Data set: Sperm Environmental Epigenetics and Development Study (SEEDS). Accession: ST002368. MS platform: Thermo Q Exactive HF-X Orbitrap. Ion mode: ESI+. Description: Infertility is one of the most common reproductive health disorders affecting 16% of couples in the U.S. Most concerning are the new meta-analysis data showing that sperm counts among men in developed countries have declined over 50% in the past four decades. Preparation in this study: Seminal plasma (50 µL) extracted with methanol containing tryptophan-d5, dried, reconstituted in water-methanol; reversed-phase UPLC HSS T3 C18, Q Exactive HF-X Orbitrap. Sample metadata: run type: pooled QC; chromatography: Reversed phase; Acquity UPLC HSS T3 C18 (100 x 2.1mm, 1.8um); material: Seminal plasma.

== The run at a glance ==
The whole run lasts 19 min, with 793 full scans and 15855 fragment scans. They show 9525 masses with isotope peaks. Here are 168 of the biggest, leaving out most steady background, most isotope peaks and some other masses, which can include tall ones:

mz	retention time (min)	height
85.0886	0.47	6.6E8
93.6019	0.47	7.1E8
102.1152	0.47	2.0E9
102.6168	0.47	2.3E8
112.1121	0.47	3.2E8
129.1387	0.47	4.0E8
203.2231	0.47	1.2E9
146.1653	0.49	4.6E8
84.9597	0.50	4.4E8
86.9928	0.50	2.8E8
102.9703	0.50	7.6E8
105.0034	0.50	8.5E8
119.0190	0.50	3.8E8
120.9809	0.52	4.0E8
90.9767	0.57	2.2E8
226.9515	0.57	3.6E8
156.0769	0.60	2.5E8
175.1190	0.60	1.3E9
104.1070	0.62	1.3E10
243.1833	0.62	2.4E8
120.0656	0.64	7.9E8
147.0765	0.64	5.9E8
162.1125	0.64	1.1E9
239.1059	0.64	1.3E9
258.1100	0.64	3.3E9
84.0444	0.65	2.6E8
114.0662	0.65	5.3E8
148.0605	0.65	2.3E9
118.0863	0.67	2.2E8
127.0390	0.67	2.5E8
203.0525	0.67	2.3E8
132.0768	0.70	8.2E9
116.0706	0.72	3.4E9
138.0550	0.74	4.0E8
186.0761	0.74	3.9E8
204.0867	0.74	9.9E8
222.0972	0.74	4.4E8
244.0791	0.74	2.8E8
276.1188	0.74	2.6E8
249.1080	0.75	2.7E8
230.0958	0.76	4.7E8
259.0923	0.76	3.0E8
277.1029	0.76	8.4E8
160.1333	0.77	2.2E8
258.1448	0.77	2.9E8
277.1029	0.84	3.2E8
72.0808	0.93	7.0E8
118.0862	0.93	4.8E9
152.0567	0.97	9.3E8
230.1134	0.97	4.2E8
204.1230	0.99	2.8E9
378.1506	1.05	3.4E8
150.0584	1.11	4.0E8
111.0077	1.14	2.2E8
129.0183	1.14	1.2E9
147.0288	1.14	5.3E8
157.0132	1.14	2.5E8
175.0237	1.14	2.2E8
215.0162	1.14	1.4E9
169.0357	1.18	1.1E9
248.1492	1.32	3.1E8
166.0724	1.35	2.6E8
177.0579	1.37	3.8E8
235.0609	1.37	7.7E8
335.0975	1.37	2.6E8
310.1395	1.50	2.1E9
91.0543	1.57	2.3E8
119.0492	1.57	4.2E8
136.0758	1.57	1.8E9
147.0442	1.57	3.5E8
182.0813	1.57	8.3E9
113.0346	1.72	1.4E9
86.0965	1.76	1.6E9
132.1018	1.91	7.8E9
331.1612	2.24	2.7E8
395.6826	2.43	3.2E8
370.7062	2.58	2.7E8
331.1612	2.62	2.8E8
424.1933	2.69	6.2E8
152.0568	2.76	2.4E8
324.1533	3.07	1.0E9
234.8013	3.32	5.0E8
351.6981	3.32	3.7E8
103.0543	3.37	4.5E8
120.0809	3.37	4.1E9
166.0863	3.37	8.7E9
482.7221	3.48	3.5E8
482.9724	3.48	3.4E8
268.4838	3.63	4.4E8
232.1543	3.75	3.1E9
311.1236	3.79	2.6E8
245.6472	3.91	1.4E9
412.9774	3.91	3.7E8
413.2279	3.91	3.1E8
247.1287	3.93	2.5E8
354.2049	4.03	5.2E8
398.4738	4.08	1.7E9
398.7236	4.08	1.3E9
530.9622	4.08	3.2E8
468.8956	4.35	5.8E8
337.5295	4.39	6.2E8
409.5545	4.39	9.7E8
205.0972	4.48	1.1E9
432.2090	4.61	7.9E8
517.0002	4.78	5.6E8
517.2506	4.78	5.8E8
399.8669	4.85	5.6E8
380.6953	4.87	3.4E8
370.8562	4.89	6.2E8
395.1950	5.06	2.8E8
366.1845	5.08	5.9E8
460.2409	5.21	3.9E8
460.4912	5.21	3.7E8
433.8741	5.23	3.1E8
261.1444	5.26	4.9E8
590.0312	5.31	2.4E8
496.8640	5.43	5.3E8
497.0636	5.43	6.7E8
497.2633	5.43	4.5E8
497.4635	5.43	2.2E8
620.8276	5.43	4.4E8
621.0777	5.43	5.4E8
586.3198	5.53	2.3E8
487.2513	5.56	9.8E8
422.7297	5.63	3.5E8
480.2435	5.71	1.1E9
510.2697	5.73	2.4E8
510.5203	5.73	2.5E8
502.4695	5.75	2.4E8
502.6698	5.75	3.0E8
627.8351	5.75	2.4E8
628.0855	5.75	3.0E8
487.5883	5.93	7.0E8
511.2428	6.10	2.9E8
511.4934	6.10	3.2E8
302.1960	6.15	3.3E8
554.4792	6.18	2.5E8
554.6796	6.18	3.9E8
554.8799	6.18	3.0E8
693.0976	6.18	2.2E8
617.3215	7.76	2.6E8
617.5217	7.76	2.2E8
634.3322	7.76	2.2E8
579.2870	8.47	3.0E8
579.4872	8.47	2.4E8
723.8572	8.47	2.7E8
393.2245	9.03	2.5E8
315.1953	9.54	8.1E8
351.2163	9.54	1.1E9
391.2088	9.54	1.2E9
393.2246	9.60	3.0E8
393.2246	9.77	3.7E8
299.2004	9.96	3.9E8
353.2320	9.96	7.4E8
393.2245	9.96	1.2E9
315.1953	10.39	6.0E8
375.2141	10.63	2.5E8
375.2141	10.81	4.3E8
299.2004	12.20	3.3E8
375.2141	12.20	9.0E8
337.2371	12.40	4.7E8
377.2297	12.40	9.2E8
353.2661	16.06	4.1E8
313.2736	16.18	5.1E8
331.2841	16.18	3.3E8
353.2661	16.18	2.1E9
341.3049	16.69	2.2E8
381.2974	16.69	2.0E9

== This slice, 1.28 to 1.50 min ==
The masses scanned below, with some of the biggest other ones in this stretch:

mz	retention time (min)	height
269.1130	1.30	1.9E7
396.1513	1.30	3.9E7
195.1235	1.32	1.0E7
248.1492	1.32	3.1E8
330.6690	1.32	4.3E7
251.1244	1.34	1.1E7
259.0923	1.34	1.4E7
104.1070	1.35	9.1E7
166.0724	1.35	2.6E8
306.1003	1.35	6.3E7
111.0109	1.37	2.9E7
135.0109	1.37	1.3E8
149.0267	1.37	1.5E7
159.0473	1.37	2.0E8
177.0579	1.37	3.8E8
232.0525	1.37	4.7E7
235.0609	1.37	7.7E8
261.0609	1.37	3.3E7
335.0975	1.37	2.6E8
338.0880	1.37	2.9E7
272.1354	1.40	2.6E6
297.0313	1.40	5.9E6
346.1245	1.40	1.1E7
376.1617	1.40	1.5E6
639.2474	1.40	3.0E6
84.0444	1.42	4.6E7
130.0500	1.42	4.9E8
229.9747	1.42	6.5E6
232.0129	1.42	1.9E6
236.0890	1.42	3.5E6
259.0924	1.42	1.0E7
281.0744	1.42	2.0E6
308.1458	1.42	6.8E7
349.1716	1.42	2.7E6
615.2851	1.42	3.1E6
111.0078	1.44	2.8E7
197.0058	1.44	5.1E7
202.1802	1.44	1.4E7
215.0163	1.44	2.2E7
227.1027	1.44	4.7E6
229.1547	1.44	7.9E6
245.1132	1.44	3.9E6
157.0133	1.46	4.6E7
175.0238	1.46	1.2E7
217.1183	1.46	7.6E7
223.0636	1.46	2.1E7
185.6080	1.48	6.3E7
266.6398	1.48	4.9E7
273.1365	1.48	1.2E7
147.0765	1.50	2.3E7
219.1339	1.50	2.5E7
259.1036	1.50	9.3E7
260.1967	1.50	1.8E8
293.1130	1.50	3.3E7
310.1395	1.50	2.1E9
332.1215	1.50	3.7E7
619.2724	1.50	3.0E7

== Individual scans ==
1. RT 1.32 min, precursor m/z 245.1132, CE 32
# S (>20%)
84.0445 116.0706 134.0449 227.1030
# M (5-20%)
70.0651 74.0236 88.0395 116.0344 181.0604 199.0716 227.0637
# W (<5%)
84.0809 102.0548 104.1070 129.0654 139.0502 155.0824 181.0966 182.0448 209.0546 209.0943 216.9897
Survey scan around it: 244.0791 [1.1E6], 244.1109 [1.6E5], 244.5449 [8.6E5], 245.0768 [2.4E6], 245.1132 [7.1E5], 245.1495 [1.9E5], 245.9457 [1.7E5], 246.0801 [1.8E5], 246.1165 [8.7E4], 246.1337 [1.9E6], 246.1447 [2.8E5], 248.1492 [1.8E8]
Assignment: Ion C10H17N2O5+, likely [M+H]+ of C10H16N2O5; structure open. Estimated probability 0.96. Class: Carboxylic acids and derivatives.
Peak formulas, by exact mass: 227.1030 C10H15N2O4+ loss of H2O | 199.0716 C8H11N2O4+ loss of C2H6O | 182.0448 C8H8NO4+ | 181.0604 C8H9N2O3+ | 134.0449 C4H8NO4+ | 116.0706 C5H10NO2+ | 116.0344 C4H6NO3+ | 88.0395 C3H6NO2+ | 84.0445 C4H6NO+ | 74.0236 C2H4NO2+ | 70.0651 C4H8N+
Chance of each structure for C10H16N2O5 [M+H]+: Glu-Pro, NC(CCC(=O)O)C(=O)N1CCCC1C(=O)O, p=0.18 | not listed, p=0.82

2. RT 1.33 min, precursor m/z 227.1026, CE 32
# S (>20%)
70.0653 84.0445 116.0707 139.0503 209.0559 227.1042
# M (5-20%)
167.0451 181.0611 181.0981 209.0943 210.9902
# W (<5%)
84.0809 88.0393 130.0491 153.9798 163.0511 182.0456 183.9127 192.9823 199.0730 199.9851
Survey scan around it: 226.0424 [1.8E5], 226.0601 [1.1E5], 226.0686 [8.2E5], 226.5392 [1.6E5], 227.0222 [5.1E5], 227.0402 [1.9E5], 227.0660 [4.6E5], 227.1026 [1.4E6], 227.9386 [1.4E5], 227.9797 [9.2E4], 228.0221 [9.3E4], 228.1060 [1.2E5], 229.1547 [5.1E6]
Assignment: Appears at about the same time as scan 1, and together they fit one molecule, C10H16N2O5, as [M+H]+ there and [M+H-H2O]+ here. From this scan alone: Likely PyroGlu-Pro, O=C1CCC(C(=O)N2CCCC2C(=O)O)N1 or a close isomer (C10H14N2O4, [M+H]+). Estimated probability 0.79. Class: Carboxylic acids and derivatives.
Peak formulas, by exact mass: 227.1042 C10H15N2O4+ precursor | 181.0981 C9H13N2O2+ loss of CH2O2 | 181.0611 C8H9N2O3+ loss of C2H6O | 167.0451 C7H7N2O3+ loss of C3H8O | 139.0503 C6H7N2O2+ loss of C4H8O2 | 116.0707 C5H10NO2+ | 84.0445 C4H6NO+ | 70.0653 C4H8N+
Chance of each structure: PyroGlu-Pro, O=C1CCC(C(=O)N2CCCC2C(=O)O)N1 as [M+H]+, p=0.41 | Glu-Pro, NC(CCC(=O)O)C(=O)N1CCCC1C(=O)O as [M+H-H2O]+, p=0.06 | not listed, p=0.53

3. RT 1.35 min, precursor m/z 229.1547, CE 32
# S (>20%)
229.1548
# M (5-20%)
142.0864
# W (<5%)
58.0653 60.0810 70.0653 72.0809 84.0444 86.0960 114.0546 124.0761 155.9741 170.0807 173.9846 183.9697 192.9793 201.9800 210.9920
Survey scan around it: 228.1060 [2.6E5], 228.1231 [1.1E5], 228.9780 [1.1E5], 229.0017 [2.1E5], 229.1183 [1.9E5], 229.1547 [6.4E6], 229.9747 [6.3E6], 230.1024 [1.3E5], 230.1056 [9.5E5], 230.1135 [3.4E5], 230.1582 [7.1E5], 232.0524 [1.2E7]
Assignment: Tentative composition C11H21N2O3+. Estimated probability 0.87. Class: Carboxylic acids and derivatives.
Peak formulas, by exact mass: 229.1548 C11H21N2O3+ precursor | 170.0807 C8H12NO3+ loss of C3H9N | 142.0864 C7H12NO2+ loss of C4H9NO | 124.0761 C7H10NO+ | 114.0546 C5H8NO2+ | 86.0960 C5H12N+ | 84.0444 C4H6NO+ | 72.0809 C4H10N+ | 70.0653 C4H8N+ | 60.0810 C3H10N+ | 58.0653 C3H8N+

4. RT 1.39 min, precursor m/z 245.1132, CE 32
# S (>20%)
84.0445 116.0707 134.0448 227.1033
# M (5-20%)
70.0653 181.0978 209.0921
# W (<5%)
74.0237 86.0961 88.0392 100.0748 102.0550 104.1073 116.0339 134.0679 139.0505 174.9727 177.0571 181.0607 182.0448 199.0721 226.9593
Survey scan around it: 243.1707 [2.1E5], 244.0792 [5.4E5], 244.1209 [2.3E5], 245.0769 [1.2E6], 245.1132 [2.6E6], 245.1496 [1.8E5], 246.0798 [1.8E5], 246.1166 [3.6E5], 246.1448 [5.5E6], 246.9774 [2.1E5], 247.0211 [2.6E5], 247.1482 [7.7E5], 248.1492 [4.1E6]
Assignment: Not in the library, but it fragments like PyroGlu-Pro (O=C1CCC(C(=O)N2CCCC2C(=O)O)N1) offset by +18.0106 = +H2O. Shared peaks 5, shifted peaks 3. That gives C10H17N2O5+. Treat the relationship as a lead only.
Peak formulas, by exact mass: 227.1033 C10H15N2O4+ loss of H2O | 209.0921 C10H13N2O3+ loss of 2 H2O | 181.0978 C9H13N2O2+ loss of CH2O2 + H2O | 116.0707 C5H10NO2+ | 104.1073 C5H14NO+ | 102.0550 C4H8NO2+ | 86.0961 C5H12N+ | 84.0445 C4H6NO+ | 70.0653 C4H8N+

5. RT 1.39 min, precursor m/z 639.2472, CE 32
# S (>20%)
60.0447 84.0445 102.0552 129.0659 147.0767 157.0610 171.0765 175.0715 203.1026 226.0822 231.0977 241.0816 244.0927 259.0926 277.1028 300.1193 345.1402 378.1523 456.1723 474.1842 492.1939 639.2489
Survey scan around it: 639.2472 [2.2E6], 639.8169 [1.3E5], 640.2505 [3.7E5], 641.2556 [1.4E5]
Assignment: Ion C23H39N6O15+, likely [M+H]+ of C23H38N6O15; structure open. Estimated probability 0.93. Class: Polypeptides.
Peak formulas, by exact mass: 639.2489 C23H39N6O15+ precursor | 474.1842 C18H28N5O10+ | 300.1193 C12H18N3O6+ | 277.1028 C10H17N2O7+ | 259.0926 C10H15N2O6+ | 244.0927 C9H14N3O5+ | 241.0816 C10H13N2O5+ | 231.0977 C9H15N2O5+ | 226.0822 C9H12N3O4+ | 203.1026 C8H15N2O4+ | 175.0715 C6H11N2O4+ | 171.0765 C7H11N2O3+ | 157.0610 C6H9N2O3+ | 147.0767 C5H11N2O3+ | 129.0659 C5H9N2O2+ | 102.0552 C4H8NO2+ | 84.0445 C4H6NO+ | 60.0447 C2H6NO+
Chance of each structure for C23H38N6O15 [M+H]+: CC(O)C(NC(=O)C(CO)NC(=O)C(CO)NC(=O)C(N)CO)C(=O)NC(CCC(=O)O)C(=O)NC(CCC(=O)O)C(=O)O (in silico), p=0.13 | not listed, p=0.87

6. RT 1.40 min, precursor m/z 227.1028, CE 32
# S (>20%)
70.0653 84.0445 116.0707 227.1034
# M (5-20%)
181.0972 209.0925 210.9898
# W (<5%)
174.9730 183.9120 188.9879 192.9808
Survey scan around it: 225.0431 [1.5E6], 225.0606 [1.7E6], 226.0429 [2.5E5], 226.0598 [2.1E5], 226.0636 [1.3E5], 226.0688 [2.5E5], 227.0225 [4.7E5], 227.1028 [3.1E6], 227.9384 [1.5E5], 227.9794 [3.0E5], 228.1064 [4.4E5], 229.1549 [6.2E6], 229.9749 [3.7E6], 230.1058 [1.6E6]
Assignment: Comes out with scan 1, and together they fit one molecule, C10H16N2O5, as [M+H]+ there and [M+H-H2O]+ here. Without that clue: Neutral formula C10H14N2O4 ([M+H]+); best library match PyroGlu-Pro, SMILES O=C1CCC(C(=O)N2CCCC2C(=O)O)N1. Compound class: Organic acids and derivatives > Carboxylic acids and derivatives.
Peak formulas, by exact mass: 227.1034 C10H15N2O4+ precursor | 209.0925 C10H13N2O3+ loss of H2O | 181.0972 C9H13N2O2+ loss of CH2O2 | 116.0707 C5H10NO2+ | 84.0445 C4H6NO+ from *C1CCC(=O)N1 | 70.0653 C4H8N+ pyrrolinium (proline/pyrrolidine immonium)

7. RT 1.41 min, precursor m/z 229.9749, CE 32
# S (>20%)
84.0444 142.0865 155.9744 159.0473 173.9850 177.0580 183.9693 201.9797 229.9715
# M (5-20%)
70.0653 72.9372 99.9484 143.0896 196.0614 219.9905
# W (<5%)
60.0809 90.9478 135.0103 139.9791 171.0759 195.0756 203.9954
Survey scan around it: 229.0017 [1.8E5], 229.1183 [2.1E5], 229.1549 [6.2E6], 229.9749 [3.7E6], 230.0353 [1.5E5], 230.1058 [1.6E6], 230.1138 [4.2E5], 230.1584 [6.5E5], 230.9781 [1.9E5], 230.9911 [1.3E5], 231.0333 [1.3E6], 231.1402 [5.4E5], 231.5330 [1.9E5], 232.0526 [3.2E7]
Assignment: Reads as iron adduct ion (FeC6H8NO5+). Estimated probability 0.86.

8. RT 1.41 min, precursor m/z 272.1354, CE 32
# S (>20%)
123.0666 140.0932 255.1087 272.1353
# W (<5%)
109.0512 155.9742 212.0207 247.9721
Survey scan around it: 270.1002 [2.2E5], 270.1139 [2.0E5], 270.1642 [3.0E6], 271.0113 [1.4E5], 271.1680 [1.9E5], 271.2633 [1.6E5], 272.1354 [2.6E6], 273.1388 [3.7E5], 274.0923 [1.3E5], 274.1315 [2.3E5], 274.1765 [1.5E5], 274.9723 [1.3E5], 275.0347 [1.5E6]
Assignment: Ion formula C10H18N5O4+; adduct and structure open. Estimated probability 1.00. Class: Purine nucleosides.
Peak formulas, by exact mass: 272.1353 C10H18N5O4+ precursor | 255.1087 C10H15N4O4+ loss of NH3 | 140.0932 C5H10N5+ | 123.0666 C5H7N4+

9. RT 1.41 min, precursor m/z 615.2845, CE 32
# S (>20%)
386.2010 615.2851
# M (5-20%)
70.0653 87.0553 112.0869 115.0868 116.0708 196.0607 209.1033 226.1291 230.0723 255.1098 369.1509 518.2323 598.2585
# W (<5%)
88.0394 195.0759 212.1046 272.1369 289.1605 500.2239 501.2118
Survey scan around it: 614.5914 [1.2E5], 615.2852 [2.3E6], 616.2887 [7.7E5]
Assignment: Ion C23H39N10O10+, likely [M+H]+ of C23H38N10O10; structure open. Estimated probability 1.00. Class: Polypeptides.
Peak formulas, by exact mass: 615.2851 C23H39N10O10+ precursor | 598.2585 C23H36N9O10+ loss of NH3 | 518.2323 C18H32N9O9+ loss of C5H7NO | 272.1369 C11H14N9+ | 212.1046 C11H16O4+• | 209.1033 C9H13N4O2+ | 196.0607 C9H10NO4+ | 195.0759 C9H11N2O3+ | 116.0708 C5H10NO2+ | 115.0868 C5H11N2O+ | 112.0869 C5H10N3+ | 88.0394 C3H6NO2+ | 87.0553 C3H7N2O+ | 70.0653 C4H8N+
Chance of each structure for C23H38N10O10 [M+H]+: NCC(=O)NC(CCCN=C(N)N)C(=O)NCC(=O)NC(CC(=O)O)C(=O)NC(CC(N)=O)C(=O)N1CCCC1C(=O)O, p=0.14 | N=C(N)NCCCC(NC(=O)C(N)CC(N)=O)C(=O)NC(CC(=O)O)C(=O)NC(CC(N)=O)C(=O)N1CCCC1C(=O)O (in silico), p=0.13 | not listed, p=0.73

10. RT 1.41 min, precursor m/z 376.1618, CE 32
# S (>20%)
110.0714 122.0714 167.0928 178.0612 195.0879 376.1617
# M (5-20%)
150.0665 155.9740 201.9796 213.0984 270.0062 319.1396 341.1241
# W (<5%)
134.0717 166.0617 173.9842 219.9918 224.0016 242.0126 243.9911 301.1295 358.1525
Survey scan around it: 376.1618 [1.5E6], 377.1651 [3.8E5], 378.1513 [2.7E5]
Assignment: Tentatively NCC(=O)NC(Cc1cnc[nH]1)C(=O)NC(Cc1ccc(O)cc1)C(=O)O or a related isomer (C17H21N5O5, [M+H]+). Estimated probability 0.52. Class: Polypeptides.
Peak formulas, by exact mass: 376.1617 C17H22N5O5+ precursor | 341.1241 C17H17N4O4+ loss of H2O + NH3 | 319.1396 C15H19N4O4+ loss of C2H3NO | 213.0984 C8H13N4O3+ | 195.0879 C8H11N4O2+ | 178.0612 C8H8N3O2+ | 167.0928 C7H11N4O+ | 150.0665 C7H8N3O+ | 122.0714 C6H8N3+ | 110.0714 C5H8N3+
Chance of each structure for C17H21N5O5 [M+H]+: NCC(=O)NC(Cc1cnc[nH]1)C(=O)NC(Cc1ccc(O)cc1)C(=O)O, p=0.21 | not listed, p=0.79

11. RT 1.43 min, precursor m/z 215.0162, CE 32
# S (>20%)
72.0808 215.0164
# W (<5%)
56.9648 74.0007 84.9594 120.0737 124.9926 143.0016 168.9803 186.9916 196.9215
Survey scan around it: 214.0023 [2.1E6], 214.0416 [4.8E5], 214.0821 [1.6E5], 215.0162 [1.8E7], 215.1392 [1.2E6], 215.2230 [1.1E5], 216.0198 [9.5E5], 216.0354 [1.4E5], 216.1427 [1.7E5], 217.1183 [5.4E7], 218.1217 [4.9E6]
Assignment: Ion formula C6H8NaO7+; adduct and structure open. This ion alone may not settle the call.

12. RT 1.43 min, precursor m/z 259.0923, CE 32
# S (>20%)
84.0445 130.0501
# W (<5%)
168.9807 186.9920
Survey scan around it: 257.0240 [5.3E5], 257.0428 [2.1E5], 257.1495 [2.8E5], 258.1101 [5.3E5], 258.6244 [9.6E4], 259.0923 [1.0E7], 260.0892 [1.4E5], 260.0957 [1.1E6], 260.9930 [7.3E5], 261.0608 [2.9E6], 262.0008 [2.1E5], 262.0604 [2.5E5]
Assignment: Ion formula C10H15N2O6+; adduct and structure open. Estimated probability 1.00. Class: Carboxylic acids and derivatives.
Peak formulas, by exact mass: 130.0501 C5H8NO3+ | 84.0445 C4H6NO+

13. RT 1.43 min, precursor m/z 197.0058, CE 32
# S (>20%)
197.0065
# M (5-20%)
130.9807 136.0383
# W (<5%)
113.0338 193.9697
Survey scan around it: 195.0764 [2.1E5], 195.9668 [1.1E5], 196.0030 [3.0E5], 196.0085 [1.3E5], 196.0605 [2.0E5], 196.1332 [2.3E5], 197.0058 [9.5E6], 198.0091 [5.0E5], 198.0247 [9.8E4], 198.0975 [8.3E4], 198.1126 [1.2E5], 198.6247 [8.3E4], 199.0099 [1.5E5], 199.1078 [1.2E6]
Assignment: Ion formula C6H6NaO6+; adduct and structure open. This ion alone may not settle the call.

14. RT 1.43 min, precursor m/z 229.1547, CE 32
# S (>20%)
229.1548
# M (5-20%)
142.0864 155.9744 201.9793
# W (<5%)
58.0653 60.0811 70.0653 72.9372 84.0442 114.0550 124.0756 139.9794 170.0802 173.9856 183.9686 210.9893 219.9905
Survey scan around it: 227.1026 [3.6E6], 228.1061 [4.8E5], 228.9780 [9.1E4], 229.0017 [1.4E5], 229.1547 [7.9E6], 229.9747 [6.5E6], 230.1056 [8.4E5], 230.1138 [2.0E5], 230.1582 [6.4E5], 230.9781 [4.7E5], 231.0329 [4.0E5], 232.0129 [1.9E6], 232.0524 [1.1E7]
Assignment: Tentative composition C11H21N2O3+. Estimated probability 0.87. Class: Carboxylic acids and derivatives.
Peak formulas, by exact mass: 229.1548 C11H21N2O3+ precursor | 142.0864 C7H12NO2+ loss of C4H9NO | 124.0756 C7H10NO+ | 114.0550 C5H8NO2+ | 84.0442 C4H6NO+ | 70.0653 C4H8N+ | 60.0811 C3H10N+ | 58.0653 C3H8N+

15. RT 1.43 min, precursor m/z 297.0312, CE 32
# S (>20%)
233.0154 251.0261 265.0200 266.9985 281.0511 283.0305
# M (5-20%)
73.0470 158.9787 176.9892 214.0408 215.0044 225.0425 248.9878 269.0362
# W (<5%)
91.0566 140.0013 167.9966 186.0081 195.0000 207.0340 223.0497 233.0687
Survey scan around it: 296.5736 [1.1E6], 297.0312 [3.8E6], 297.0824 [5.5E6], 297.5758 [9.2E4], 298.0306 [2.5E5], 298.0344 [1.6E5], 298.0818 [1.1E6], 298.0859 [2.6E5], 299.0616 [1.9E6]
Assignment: Mass differences fit CH2O2 to 251.0261, CH2O2 + H2O to 233.0154. No formula scored well. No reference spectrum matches. The spectrum may be mixed.

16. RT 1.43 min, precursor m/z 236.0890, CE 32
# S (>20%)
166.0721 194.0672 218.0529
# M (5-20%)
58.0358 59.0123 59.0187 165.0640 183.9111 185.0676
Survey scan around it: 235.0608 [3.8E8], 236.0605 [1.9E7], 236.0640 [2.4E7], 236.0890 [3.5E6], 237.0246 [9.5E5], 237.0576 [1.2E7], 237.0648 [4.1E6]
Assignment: By mass alone: 166.0721 C6H8N5O+, 59.0123 C2H3O2+. No formula scored well. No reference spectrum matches. The spectrum may be mixed.

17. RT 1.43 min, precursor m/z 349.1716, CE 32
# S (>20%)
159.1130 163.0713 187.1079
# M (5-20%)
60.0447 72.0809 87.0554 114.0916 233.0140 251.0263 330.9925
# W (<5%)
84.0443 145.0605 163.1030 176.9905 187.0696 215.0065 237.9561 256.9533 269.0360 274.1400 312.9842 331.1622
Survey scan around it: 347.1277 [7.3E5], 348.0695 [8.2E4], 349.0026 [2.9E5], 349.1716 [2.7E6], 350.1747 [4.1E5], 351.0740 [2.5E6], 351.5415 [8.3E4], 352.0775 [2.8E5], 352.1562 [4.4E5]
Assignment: Ion C13H25N4O7+, likely [M+H]+ of C13H24N4O7; structure open. Estimated probability 1.00. Class: Polypeptides.
Peak formulas, by exact mass: 187.1079 C8H15N2O3+ | 163.0713 C5H11N2O4+ | 159.1130 C7H15N2O2+ | 145.0605 C5H9N2O3+ | 114.0916 C6H12NO+ | 87.0554 C3H7N2O+ | 72.0809 C4H10N+ | 60.0447 C2H6NO+
Chance of each structure for C13H24N4O7 [M+H]+: CC(C)C(NC(=O)C(N)CO)C(=O)NC(CO)C(=O)NCC(=O)O (in silico), p=0.20 | not listed, p=0.80

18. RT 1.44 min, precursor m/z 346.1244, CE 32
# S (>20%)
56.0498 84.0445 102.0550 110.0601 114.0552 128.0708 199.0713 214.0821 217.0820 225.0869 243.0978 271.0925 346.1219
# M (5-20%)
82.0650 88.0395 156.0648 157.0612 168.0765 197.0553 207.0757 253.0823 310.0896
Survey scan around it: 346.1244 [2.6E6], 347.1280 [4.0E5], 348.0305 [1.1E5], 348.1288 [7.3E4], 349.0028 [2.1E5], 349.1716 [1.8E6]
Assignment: Ion formula C13H20N3O8+; adduct and structure open. Estimated probability 0.91.
Peak formulas, by exact mass: 346.1219 C13H20N3O8+ precursor | 271.0925 C11H15N2O6+ loss of C2H5NO2 | 253.0823 C11H13N2O5+ loss of C2H7NO3 | 243.0978 C10H15N2O5+ | 225.0869 C10H13N2O4+ | 217.0820 C8H13N2O5+ | 214.0821 C8H12N3O4+ | 207.0757 C10H11N2O3+ | 199.0713 C8H11N2O4+ | 197.0553 C8H9N2O4+ | 168.0765 C7H10N3O2+ | 157.0612 C6H9N2O3+ | 156.0648 C7H10NO3+ | 128.0708 C6H10NO2+ | 114.0552 C5H8NO2+ | 110.0601 C6H8NO+ | 102.0550 C4H8NO2+ | 88.0395 C3H6NO2+ | 84.0445 C4H6NO+ | 82.0650 C5H8N+ | 56.0498 C3H6N+

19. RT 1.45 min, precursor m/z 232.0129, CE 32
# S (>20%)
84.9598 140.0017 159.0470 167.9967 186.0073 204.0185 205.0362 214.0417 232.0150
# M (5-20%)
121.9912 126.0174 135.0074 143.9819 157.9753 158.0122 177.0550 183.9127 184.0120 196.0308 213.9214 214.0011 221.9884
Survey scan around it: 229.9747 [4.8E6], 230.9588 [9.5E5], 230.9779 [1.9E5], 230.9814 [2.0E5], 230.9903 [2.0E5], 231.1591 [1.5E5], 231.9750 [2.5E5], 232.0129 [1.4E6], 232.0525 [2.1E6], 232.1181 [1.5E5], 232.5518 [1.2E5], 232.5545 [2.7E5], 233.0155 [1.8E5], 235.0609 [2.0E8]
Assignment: Reads as calcium adduct ion (CaC6H10NO6+). This scan alone may not settle the call. Estimated probability 0.93. The spectrum may be mixed.

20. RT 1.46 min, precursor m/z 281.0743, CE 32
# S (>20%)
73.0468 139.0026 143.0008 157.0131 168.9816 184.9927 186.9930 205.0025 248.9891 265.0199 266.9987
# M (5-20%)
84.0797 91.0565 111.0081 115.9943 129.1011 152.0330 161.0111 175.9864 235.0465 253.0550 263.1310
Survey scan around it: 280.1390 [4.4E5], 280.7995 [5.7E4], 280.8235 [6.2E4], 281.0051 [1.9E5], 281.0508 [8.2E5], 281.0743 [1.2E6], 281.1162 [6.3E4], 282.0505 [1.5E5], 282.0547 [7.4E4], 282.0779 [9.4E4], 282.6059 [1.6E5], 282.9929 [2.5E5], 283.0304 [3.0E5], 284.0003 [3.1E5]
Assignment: Ion formula C10H14N2NaO6+; adduct and structure open. This ion alone may not settle the call.

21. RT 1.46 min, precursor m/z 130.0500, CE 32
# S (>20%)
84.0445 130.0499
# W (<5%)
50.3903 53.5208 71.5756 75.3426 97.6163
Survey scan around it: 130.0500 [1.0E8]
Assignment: Ion formula C5H8NO3+; adduct and structure open. This scan alone may not settle the call. Estimated probability 0.98.
Peak formulas, by exact mass: 130.0499 C5H8NO3+ precursor | 84.0445 C4H6NO+ loss of CH2O2
Chance of each structure: Pyroglutamic acid, O=C1CCC(C(=O)O)N1 as [M+H]+, p=0.22 | glutamic acid, NC(CCC(=O)O)C(=O)O as [M+H-H2O]+, p=0.06 | 4-hydroxy-2,3-dihydro-1H-pyrrole-2-carboxylic acid, O=C(O)C1CC(O)=CN1 as [M+H]+, p=0.05 | 3,4-dihydro-2H-1,4-oxazine-3-carboxylic acid, O=C(O)C1COC=CN1 as [M+H]+, p=0.04 | not listed, p=0.63

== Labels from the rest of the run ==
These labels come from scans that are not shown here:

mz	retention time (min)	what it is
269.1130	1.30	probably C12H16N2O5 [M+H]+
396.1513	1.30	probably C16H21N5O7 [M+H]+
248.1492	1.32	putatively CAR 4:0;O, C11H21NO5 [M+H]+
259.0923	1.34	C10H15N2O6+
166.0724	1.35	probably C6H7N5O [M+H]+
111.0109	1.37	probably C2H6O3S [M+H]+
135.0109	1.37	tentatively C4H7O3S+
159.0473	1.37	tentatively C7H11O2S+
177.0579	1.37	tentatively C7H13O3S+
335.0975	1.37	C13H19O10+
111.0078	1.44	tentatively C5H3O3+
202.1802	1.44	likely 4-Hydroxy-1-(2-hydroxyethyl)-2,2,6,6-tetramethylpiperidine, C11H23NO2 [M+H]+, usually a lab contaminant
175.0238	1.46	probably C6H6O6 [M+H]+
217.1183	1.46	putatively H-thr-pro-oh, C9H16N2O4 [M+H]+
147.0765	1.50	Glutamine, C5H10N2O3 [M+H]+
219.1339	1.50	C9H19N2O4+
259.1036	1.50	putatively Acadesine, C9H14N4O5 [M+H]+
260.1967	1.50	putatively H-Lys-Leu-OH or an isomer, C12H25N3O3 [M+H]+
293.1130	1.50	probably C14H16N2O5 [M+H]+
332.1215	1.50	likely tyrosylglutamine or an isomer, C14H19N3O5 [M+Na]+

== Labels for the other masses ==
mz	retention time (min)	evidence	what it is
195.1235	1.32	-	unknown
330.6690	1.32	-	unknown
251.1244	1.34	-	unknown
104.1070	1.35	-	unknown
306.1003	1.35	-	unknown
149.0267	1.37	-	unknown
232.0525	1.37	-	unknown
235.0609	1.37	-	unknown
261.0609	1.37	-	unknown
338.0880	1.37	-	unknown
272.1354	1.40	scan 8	C10H18N5O4+
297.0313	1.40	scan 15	unknown
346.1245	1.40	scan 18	C13H20N3O8+
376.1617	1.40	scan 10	tentatively NCC(=O)NC(Cc1cnc[nH]1)C(=O)NC(Cc1ccc(O)cc1)C(=O)O or an isomer, C17H21N5O5 [M+H]+
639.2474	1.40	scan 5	probably C23H38N6O15 [M+H]+
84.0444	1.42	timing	probably an in-source fragment of the molecule that gives 130.0500 (C5H8NO3+)
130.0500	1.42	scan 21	probably C5H8NO3+
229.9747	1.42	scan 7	probably an iron adduct ion
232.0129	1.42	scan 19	probably a calcium adduct ion
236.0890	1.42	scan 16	unknown
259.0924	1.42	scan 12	C10H15N2O6+
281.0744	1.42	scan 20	probably C10H14N2NaO6+
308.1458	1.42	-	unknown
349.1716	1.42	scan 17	probably C13H24N4O7 [M+H]+
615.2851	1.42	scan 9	probably C23H38N10O10 [M+H]+
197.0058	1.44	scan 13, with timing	probably [M+Na]+ of the molecule that gives 175.0238 (C6H6O6)
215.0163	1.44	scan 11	probably C6H8NaO7+
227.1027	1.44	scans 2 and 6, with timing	likely PyroGlu-Pro or an isomer, C10H14N2O4 [M+H]+, though it may just be [M+H-H2O]+ of the molecule that gives 245.1132 (C10H16N2O5)
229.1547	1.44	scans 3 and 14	tentatively C11H21N2O3+
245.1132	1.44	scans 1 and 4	probably C10H16N2O5 [M+H]+
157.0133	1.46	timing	probably [M+H-H2O]+ of the molecule that gives 175.0238 (C6H6O6)
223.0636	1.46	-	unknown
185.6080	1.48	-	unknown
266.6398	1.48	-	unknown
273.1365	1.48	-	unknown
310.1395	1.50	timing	probably [M+H]+ of the molecule that gives 332.1215 (likely tyrosylglutamine or an isomer)
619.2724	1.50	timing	probably [2M+H]+ of the molecule that gives 332.1215 (likely tyrosylglutamine or an isomer)

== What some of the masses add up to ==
- At 1.46 min, 3 masses probably come from one molecule, C6H6O6: 175.0238 [M+H]+, 197.0058 [M+Na]+ and 157.0133 [M+H-H2O]+.
- At 1.50 min, 3 masses probably come from one molecule, likely tyrosylglutamine or an isomer (C14H19N3O5): 332.1215 [M+Na]+, 310.1395 [M+H]+ and 619.2724 [2M+H]+.